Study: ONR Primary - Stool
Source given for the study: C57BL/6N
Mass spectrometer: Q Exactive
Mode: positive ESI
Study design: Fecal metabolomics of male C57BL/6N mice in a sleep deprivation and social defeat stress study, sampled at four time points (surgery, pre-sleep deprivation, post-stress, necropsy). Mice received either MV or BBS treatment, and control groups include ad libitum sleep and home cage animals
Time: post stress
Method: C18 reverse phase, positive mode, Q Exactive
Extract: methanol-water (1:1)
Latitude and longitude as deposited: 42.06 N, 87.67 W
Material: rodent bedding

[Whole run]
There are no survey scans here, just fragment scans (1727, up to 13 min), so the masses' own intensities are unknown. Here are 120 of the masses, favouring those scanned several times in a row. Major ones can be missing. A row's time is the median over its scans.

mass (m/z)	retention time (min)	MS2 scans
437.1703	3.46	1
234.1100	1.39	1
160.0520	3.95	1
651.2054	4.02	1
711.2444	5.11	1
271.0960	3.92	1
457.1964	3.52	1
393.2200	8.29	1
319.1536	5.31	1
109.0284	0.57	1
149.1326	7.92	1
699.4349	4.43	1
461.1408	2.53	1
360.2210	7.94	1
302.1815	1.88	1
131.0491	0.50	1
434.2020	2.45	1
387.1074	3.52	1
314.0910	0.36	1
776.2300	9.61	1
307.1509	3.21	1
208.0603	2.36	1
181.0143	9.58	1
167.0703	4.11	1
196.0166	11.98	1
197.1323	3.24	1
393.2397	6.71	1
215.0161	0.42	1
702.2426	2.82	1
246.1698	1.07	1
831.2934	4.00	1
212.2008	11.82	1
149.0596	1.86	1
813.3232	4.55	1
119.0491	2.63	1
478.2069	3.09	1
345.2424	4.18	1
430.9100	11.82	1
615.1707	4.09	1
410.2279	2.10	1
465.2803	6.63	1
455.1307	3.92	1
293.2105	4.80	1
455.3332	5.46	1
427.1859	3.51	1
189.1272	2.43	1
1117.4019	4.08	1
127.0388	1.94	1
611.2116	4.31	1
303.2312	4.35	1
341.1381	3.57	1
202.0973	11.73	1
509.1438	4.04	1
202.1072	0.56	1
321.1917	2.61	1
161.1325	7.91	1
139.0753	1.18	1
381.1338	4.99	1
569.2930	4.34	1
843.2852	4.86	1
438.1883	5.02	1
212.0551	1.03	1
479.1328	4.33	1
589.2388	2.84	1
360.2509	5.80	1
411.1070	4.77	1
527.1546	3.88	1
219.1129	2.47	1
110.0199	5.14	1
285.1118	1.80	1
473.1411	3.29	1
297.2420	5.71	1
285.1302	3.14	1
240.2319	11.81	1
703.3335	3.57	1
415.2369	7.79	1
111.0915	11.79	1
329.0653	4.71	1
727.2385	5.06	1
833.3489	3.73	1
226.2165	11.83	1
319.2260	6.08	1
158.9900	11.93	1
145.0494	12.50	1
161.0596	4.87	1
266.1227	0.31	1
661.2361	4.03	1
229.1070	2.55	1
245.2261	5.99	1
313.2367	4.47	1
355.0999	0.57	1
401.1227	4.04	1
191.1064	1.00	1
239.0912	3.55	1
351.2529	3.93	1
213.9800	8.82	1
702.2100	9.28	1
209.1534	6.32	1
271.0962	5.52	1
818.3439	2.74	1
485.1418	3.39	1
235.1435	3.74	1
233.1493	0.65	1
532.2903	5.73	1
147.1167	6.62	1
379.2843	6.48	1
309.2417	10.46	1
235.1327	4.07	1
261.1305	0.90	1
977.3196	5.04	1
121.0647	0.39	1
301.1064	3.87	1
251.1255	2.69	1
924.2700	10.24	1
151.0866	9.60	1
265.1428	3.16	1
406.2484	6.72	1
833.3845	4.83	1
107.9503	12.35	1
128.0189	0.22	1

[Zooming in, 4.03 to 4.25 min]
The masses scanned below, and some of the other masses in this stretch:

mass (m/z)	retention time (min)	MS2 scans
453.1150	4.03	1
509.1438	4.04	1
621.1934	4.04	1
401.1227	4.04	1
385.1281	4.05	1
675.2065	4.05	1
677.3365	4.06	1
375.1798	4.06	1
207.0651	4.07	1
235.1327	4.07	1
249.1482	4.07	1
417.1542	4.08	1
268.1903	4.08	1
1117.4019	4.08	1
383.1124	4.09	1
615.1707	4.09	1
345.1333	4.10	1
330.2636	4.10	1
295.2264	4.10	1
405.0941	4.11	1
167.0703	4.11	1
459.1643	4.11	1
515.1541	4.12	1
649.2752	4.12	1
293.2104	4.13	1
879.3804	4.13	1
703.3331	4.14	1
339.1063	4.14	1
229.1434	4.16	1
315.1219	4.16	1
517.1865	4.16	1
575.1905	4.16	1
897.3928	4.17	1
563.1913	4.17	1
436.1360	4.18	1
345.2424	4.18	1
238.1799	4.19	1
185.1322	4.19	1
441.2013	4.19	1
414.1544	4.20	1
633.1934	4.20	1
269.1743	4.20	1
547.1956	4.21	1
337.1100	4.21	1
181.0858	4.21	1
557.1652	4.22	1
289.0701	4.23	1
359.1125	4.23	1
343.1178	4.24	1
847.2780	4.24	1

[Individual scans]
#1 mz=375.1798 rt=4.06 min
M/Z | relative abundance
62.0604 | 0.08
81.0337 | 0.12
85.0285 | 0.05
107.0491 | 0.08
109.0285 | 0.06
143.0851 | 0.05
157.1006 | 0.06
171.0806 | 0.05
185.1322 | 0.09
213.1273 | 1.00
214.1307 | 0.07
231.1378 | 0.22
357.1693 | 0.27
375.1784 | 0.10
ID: Fragment formulas: 357.1693 C21H25O5+, 231.1378 C15H19O2+, 213.1273 C15H17O+, 81.0337 C5H5O+. Composition C21H27O6+; not identified further. Estimated probability 0.99.

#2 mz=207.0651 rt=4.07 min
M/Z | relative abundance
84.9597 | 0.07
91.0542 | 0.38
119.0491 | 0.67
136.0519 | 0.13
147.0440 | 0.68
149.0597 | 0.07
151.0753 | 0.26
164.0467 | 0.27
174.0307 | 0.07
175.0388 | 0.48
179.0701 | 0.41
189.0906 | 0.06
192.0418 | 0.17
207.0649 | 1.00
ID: Assigned product ions: 179.0701 C10H11O3+, 175.0388 C10H7O3+, 151.0753 C9H11O2+, 147.0440 C9H7O2+, 119.0491 C8H7O+, 91.0542 C7H7+. Composition C11H11O4+; not identified further. Estimated probability 1.00.

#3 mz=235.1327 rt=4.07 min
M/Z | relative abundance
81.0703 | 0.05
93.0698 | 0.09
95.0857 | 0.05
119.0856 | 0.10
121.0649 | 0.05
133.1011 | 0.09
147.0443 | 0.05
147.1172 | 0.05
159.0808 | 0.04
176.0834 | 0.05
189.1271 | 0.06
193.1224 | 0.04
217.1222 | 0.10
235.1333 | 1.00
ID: Fragment formulas: 217.1222 C14H17O2+, 189.1271 C13H17O+, 133.1011 C10H13+, 119.0856 C9H11+, 95.0857 C7H11+, 93.0698 C7H9+. Composition C14H19O3+; not identified further. Estimated probability 0.99.

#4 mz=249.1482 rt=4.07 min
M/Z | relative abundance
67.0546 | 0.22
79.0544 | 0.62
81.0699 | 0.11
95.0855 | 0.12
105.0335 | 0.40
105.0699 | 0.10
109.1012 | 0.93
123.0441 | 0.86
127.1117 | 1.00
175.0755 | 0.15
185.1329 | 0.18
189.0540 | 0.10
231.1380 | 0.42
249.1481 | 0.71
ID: Composition C15H21O3+; not identified further. Estimated probability 1.00.

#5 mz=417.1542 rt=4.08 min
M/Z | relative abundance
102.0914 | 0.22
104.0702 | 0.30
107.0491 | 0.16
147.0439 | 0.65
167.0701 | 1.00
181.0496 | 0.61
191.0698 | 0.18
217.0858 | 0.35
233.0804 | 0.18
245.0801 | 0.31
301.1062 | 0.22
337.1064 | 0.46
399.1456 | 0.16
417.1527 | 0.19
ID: Fragment formulas: 167.0701 C9H11O3+, 147.0439 C9H7O2+. Best ion formula, uncertain: C22H25O8+. Estimated probability 0.70.

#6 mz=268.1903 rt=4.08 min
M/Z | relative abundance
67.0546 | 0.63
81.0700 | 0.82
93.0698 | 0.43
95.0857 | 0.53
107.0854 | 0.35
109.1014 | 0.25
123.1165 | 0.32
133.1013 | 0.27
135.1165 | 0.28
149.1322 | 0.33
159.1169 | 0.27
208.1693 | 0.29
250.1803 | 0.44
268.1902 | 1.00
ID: Assigned product ions: 250.1803 C15H24NO2+, 107.0854 C8H11+, 95.0857 C7H11+, 93.0698 C7H9+, 81.0700 C6H9+, 67.0546 C5H7+. Composition C15H26NO3+; not identified further. Estimated probability 0.99.

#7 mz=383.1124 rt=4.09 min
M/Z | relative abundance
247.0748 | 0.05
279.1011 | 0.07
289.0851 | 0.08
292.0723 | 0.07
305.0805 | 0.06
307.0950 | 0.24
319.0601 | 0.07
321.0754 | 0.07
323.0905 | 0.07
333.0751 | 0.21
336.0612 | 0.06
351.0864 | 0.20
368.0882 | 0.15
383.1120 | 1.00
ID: Precursor loses CH4O to 351.0864, C2H4O2 to 323.0905. Assigned ions: 351.0864 C20H15O6+, 333.0751 C20H13O5+, 323.0905 C19H15O5+, 319.0601 C19H11O5+, 289.0851 C19H13O3+, 279.1011 C18H15O3+. Composition C21H19O7+; not identified further. Estimated probability 1.00.

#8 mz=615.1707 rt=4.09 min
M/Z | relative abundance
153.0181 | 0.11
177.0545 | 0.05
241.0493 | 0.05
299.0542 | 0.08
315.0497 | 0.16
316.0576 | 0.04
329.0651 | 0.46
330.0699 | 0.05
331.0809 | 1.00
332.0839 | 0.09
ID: Fragments: 331.0809 C17H15O7+, 329.0651 C17H13O7+. Best ion formula, uncertain: C30H31O14+. Estimated probability 0.76.

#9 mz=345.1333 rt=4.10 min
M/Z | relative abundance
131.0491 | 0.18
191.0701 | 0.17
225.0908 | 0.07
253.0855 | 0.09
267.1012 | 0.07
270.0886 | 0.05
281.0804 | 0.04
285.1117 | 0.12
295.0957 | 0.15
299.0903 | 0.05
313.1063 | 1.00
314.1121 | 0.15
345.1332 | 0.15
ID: Assigned ions: 313.1063 C18H17O5+, 191.0701 C11H11O3+, 131.0491 C9H7O+. Composition C19H21O6+; not identified further. Estimated probability 0.99.

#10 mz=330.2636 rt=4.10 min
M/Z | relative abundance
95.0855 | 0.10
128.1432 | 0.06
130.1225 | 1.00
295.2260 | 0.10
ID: Composition C18H36NO4+; not identified further. Estimated probability 0.99.

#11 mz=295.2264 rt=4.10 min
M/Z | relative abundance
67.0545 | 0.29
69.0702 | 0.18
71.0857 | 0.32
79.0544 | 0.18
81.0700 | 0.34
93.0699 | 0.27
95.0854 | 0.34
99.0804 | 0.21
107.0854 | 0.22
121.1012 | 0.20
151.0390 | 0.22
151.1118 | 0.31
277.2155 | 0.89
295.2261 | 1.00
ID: Assigned product ions: 277.2155 C18H29O2+, 151.1118 C10H15O+, 95.0854 C7H11+, 81.0700 C6H9+, 71.0857 C5H11+, 67.0545 C5H7+. Composition C18H31O3+; not identified further. Estimated probability 1.00.

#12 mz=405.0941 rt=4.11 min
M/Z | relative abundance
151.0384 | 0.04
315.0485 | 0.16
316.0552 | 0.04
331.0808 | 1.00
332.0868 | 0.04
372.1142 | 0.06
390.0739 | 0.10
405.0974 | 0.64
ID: Tentative formulas, best first: C21H18NaO7+ 0.81. The first would be C21H18O7 as [M+Na]+. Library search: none.

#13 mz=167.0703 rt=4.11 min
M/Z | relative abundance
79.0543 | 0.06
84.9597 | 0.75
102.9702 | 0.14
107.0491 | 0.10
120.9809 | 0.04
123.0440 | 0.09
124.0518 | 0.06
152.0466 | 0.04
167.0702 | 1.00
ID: Precursor loses C2H4O2 to 107.0491. Assigned product ions: 123.0440 C7H7O2+, 107.0491 C7H7O+. Composition C9H11O3+; not identified further.

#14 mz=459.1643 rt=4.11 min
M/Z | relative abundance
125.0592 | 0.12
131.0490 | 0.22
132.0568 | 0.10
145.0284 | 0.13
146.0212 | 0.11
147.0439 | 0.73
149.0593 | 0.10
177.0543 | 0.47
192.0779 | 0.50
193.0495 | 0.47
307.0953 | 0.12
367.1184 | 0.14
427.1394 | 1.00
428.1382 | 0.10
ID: Fragments: 427.1394 C23H23O8+, 147.0439 C9H7O2+. Composition C24H27O9+; not identified further. Estimated probability 0.96.

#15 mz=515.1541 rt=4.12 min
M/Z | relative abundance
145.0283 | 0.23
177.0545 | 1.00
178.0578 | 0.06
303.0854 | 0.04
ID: Fragment formulas: 177.0545 C10H9O3+, 145.0283 C9H5O2+. Likely formula C26H26O11 ([M+H]+, ion C26H27O11+). Estimated probability 0.71.
Structure candidates for C26H28O12 [M+H-H2O]+, most likely first:
COc1cc(C=CC(=O)OC2C(O)C(O)C(O)C(OC(=O)C=Cc3ccc(O)c(OC)c3)C2O)ccc1O, p=9%
COc1cc(C=CC(=O)OC2C(O)C(O)C(OC(=O)C=Cc3ccc(O)c(OC)c3)C(O)C2O)ccc1O, p=6%
not listed, p=85%

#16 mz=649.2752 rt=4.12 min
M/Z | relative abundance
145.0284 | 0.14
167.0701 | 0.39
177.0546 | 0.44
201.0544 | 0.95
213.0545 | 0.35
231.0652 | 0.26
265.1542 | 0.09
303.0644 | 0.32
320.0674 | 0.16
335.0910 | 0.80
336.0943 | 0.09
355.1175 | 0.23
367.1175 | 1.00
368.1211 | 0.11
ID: Fragment formulas: 367.1175 C21H19O6+, 201.0544 C12H9O3+. Likely formula C35H40N2O10 ([M+H]+, ion C35H41N2O10+). Estimated probability 0.85.
Structure candidates for C35H40N2O10 [M+H]+, most likely first:
COc1cc(C=CC(=O)NCCCCNC(=O)C=Cc2cc(OC)c3c(c2)C(CO)C(c2cc(OC)c(O)c(OC)c2)O3)ccc1O (in silico), p=10%
not listed, p=90%

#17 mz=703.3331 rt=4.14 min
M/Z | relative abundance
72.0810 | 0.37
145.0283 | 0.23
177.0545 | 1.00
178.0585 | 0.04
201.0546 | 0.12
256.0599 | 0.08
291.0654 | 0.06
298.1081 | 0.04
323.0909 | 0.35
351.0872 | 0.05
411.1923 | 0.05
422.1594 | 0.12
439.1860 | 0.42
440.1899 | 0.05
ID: Assigned ions: 439.1860 C24H27N2O6+, 177.0545 C10H9O3+, 72.0810 C4H10N+. Likely formula C38H46N4O9 ([M+H]+, ion C38H47N4O9+). Estimated probability 0.94.

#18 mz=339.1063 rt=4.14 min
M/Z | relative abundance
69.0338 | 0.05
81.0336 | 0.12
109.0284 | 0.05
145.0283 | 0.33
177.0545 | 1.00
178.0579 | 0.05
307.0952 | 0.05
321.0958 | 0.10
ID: Precursor loses C6H10O5 to 177.0545. Assigned product ions: 177.0545 C10H9O3+, 145.0283 C9H5O2+. [M+H-H2O]+ of C16H20O9; a weak lead is HY-N2723, COc1cc(C=CC(=O)OCC2OC(O)C(O)C(O)C2O)ccc1O or something close to it. Estimated probability 0.51.
Structure candidates for C16H20O9 [M+H-H2O]+, most likely first:
HY-N2723, COc1cc(C=CC(=O)OCC2OC(O)C(O)C(O)C2O)ccc1O, p=19%
Feruloyl Hexoside, COc1cc(C=CC(=O)OC2OC(CO)C(O)C(O)C2O)ccc1O, p=14%
not listed, p=67%

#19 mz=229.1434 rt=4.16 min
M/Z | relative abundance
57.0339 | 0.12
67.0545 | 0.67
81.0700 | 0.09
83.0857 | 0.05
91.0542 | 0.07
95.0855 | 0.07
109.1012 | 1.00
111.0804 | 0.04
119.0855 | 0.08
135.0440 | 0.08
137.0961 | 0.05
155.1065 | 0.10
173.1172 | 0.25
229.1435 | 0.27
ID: Fragment formulas: 109.1012 C8H13+, 67.0545 C5H7+. Likely formula C12H20O4 ([M+H]+, ion C12H21O4+). Estimated probability 0.95.

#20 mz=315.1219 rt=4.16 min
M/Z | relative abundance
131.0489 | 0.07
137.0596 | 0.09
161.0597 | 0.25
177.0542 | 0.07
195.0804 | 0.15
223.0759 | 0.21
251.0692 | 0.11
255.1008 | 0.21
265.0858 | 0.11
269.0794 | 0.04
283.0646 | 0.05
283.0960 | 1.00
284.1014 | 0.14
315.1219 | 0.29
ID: Precursor loses CH4O to 283.0960, C2H4O2 to 255.1008. Composition C18H19O5+; not identified further. This scan alone may not settle the call. Estimated probability 0.95.

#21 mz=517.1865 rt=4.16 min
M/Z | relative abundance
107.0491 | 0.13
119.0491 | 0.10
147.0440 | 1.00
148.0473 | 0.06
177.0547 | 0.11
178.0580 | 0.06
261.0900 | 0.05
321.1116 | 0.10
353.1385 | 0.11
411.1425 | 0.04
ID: Best ion formula, uncertain: C30H29O8+. This scan alone may not settle the call. Estimated probability 0.75.

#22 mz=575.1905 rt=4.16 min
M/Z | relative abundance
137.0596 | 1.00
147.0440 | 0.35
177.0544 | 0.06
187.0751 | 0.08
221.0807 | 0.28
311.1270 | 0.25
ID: Tentative formulas, best first: C32H31O10+ 0.85. Under C32H31O10+: fragment formulas: 311.1270 C19H19O4+, 221.0807 C12H13O4+, 187.0751 C12H11O2+, 177.0544 C10H9O3+, 147.0440 C9H7O2+, 137.0596 C8H9O2+. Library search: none.

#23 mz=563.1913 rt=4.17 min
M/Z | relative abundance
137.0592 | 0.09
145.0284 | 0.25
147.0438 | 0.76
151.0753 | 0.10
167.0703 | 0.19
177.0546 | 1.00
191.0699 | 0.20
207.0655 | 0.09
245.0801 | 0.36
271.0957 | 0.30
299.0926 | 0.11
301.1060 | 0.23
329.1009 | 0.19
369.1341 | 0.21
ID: Composition C31H31O10+; not identified further. This scan alone may not settle the call. Estimated probability 0.92.
Structure candidates for C31H30O10 [M+H]+, most likely first:
COC(=O)C=Cc1cc(OC)c2c(c1)C(COC(=O)C=Cc1ccc(O)cc1)C(c1cc(OC)c(O)c(OC)c1)O2 (in silico), p=6%
COc1cc(C=C(C=O)C(=Cc2cc(OC)c(O)c(OC)c2)COC(=O)C=Cc2ccc(O)cc2)cc(OC)c1O (in silico), p=5%
not listed, p=89%

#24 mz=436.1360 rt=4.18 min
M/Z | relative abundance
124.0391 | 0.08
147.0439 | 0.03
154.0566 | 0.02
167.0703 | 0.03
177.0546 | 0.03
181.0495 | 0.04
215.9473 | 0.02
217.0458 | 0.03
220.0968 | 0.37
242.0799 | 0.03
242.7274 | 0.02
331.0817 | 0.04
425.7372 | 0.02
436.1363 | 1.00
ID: Peaks explained: 331.0817 C17H15O7+, 220.0968 C12H14NO3+, 181.0495 C9H9O4+, 124.0391 C6H6NO2+. [M+Na]+ of C22H23NO7, probably Noscapine, COc1ccc2c(c1OC)C(=O)OC2C1c2c(cc3c(c2OC)OCO3)CCN1C. Estimated probability 0.84.
Structure candidates for C22H23NO7 [M+Na]+, most likely first:
Noscapine, COc1ccc2c(c1OC)C(=O)OC2C1c2c(cc3c(c2OC)OCO3)CCN1C, p=84%
COc1ccc2c(c1OC)C(=O)OC2C1Cc2c(cc3c(c2OC)OCO3)CN1C, p=4%
not listed, p=12%

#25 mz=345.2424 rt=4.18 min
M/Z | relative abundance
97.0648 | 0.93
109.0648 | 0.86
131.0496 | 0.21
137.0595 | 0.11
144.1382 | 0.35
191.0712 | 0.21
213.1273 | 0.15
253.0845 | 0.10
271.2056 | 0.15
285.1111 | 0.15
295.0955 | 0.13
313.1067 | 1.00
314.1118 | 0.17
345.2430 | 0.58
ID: Assigned ions: 109.0648 C7H9O+, 97.0648 C6H9O+. Likely formula C22H32O3 ([M+H]+, ion C22H33O3+). Estimated probability 0.95.
Structure candidates for C22H32O3 [M+H]+, most likely first:
3-oxo-23,24-bisnor-4-cholenoate, CC(C(=O)O)C1CCC2C3CCC4=CC(=O)CCC4(C)C3CCC12C, p=28%
Testosterone propionate, CCC(=O)OC1CCC2C3CC=C4CC(=O)CCC4(C)C3CCC12C, p=10%
CC(O)(C=O)C1CCC2C3CCC4=CC(=O)CCC4(C)C3CCC21C, p=5%
not listed, p=57%

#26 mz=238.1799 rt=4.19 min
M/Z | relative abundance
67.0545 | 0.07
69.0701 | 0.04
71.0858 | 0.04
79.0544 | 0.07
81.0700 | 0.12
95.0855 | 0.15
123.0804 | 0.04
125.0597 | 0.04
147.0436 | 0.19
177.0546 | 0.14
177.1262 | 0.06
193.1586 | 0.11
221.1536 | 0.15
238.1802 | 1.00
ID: Precursor loses NH3 to 221.1536, CH3NO to 193.1586. Assigned product ions: 221.1536 C14H21O2+, 95.0855 C7H11+, 81.0700 C6H9+. Best ion formula, uncertain: C14H24NO2+. Estimated probability 0.81.

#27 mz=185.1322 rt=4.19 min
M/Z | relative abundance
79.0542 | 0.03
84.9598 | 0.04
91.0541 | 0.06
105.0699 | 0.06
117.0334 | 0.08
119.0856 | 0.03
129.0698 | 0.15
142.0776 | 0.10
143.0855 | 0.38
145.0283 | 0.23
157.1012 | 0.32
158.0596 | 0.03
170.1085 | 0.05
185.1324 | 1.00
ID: Composition C14H17+; not identified further. Estimated probability 0.99.

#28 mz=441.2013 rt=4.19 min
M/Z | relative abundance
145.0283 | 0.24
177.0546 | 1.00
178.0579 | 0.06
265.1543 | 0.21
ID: The precursor loses C10H8O3 (a feruloyl unit) to 265.1543. Characteristic ions: 177.0546 feruloyl acylium. [M+H]+ of Diferuloyl putrescine (C24H28N2O6); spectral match. COc1cc(C=CC(=O)NCCCCNC(=O)C=Cc2ccc(O)c(OC)c2)ccc1O

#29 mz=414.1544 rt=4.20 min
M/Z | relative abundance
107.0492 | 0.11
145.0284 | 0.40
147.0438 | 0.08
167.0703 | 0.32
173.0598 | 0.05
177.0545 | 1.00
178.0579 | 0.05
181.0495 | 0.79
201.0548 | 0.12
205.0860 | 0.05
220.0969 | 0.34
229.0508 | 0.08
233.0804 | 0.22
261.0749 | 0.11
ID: Comes out with scan 24, and together they fit one molecule, C22H23NO7, as [M+Na]+ there and [M+H]+ here. So this ion is probably C22H24NO7+.

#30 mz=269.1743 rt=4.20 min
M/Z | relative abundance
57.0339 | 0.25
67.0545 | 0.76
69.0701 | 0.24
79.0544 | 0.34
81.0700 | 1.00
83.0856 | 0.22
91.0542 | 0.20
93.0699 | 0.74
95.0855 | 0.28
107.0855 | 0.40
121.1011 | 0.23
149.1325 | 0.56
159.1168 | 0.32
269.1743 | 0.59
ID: Fragment formulas: 149.1325 C11H17+, 107.0855 C8H11+, 93.0699 C7H9+, 81.0700 C6H9+, 79.0544 C6H7+, 67.0545 C5H7+. Composition C15H25O4+; not identified further. Estimated probability 1.00.

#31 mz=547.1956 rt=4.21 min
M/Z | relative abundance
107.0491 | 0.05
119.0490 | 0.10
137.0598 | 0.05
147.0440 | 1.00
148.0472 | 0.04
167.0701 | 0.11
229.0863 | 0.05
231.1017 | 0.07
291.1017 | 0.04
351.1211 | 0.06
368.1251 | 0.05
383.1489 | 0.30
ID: Peaks explained: 383.1489 C22H23O6+, 167.0701 C9H11O3+, 147.0440 C9H7O2+, 119.0490 C8H7O+. Likely formula C31H30O9 ([M+H]+, ion C31H31O9+). Estimated probability 0.74.

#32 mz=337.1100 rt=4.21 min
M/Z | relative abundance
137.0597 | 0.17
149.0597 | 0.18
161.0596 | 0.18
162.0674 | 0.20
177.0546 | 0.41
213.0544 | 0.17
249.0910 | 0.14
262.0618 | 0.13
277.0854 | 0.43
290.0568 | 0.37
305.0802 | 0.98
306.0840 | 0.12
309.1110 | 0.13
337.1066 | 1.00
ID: Likely calcium adduct ion: CaC17H19N3O2+. Estimated probability 0.64.

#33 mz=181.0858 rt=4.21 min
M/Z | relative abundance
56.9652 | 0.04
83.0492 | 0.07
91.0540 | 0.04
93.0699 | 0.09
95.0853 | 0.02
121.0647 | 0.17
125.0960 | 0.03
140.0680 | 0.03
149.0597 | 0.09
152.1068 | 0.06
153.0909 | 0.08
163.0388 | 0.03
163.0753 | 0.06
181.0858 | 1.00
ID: Precursor loses H2O to 163.0753, CO to 153.0909, CH4O to 149.0597, C2H4O2 to 121.0647. Composition C10H13O3+; not identified further. This scan alone may not settle the call. Estimated probability 0.98.

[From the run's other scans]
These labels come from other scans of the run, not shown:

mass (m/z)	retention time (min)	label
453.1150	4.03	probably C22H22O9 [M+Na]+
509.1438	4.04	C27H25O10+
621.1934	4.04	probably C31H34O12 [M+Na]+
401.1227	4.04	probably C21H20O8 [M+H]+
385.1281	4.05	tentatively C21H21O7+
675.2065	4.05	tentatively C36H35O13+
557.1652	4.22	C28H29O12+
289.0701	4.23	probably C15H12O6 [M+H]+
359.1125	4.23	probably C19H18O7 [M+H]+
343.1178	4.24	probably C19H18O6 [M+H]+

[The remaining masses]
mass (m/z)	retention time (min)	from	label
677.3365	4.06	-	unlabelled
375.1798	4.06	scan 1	C21H27O6+
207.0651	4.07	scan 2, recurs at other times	C11H11O4+ (perhaps background, or a peak's tail)
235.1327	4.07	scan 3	C14H19O3+
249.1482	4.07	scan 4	C15H21O3+
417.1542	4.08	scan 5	tentatively C22H25O8+
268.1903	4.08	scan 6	C15H26NO3+
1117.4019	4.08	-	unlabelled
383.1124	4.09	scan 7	C21H19O7+
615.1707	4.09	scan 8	tentatively C30H31O14+
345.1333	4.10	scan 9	C19H21O6+
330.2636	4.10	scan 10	C18H36NO4+
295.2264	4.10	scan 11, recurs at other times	C18H31O3+ (perhaps background, or a peak's tail)
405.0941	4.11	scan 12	unlabelled
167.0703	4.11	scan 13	probably C9H11O3+
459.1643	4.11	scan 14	C24H27O9+
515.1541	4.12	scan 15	probably C26H26O11 [M+H]+
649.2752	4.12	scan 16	probably C35H40N2O10 [M+H]+
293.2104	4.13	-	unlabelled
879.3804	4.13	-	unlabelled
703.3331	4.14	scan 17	probably C38H46N4O9 [M+H]+
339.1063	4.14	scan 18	tentatively HY-N2723 or an isomer, C16H20O9 [M+H-H2O]+
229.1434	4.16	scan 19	probably C12H20O4 [M+H]+
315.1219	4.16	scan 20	probably C18H19O5+
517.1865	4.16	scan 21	tentatively C30H29O8+
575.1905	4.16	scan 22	unlabelled
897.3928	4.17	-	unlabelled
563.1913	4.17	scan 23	probably C31H31O10+
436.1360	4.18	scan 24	likely Noscapine, C22H23NO7 [M+Na]+
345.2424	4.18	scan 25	probably C22H32O3 [M+H]+
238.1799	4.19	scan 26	tentatively C14H24NO2+
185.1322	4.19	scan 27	C14H17+
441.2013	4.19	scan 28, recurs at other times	putatively Diferuloyl putrescine, C24H28N2O6 [M+H]+ (perhaps background, or a peak's tail)
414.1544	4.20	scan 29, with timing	probably [M+H]+ of the molecule that gives 436.1360 (likely Noscapine)
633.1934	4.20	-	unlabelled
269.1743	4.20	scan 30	C15H25O4+
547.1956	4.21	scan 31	probably C31H30O9 [M+H]+
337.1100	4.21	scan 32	probably a calcium adduct ion
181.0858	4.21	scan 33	probably C10H13O3+
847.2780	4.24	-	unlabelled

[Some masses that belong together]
- At 4.18 min, 2 masses probably come from one molecule, likely Noscapine (C22H23NO7): 436.1360 [M+Na]+ and 414.1544 [M+H]+.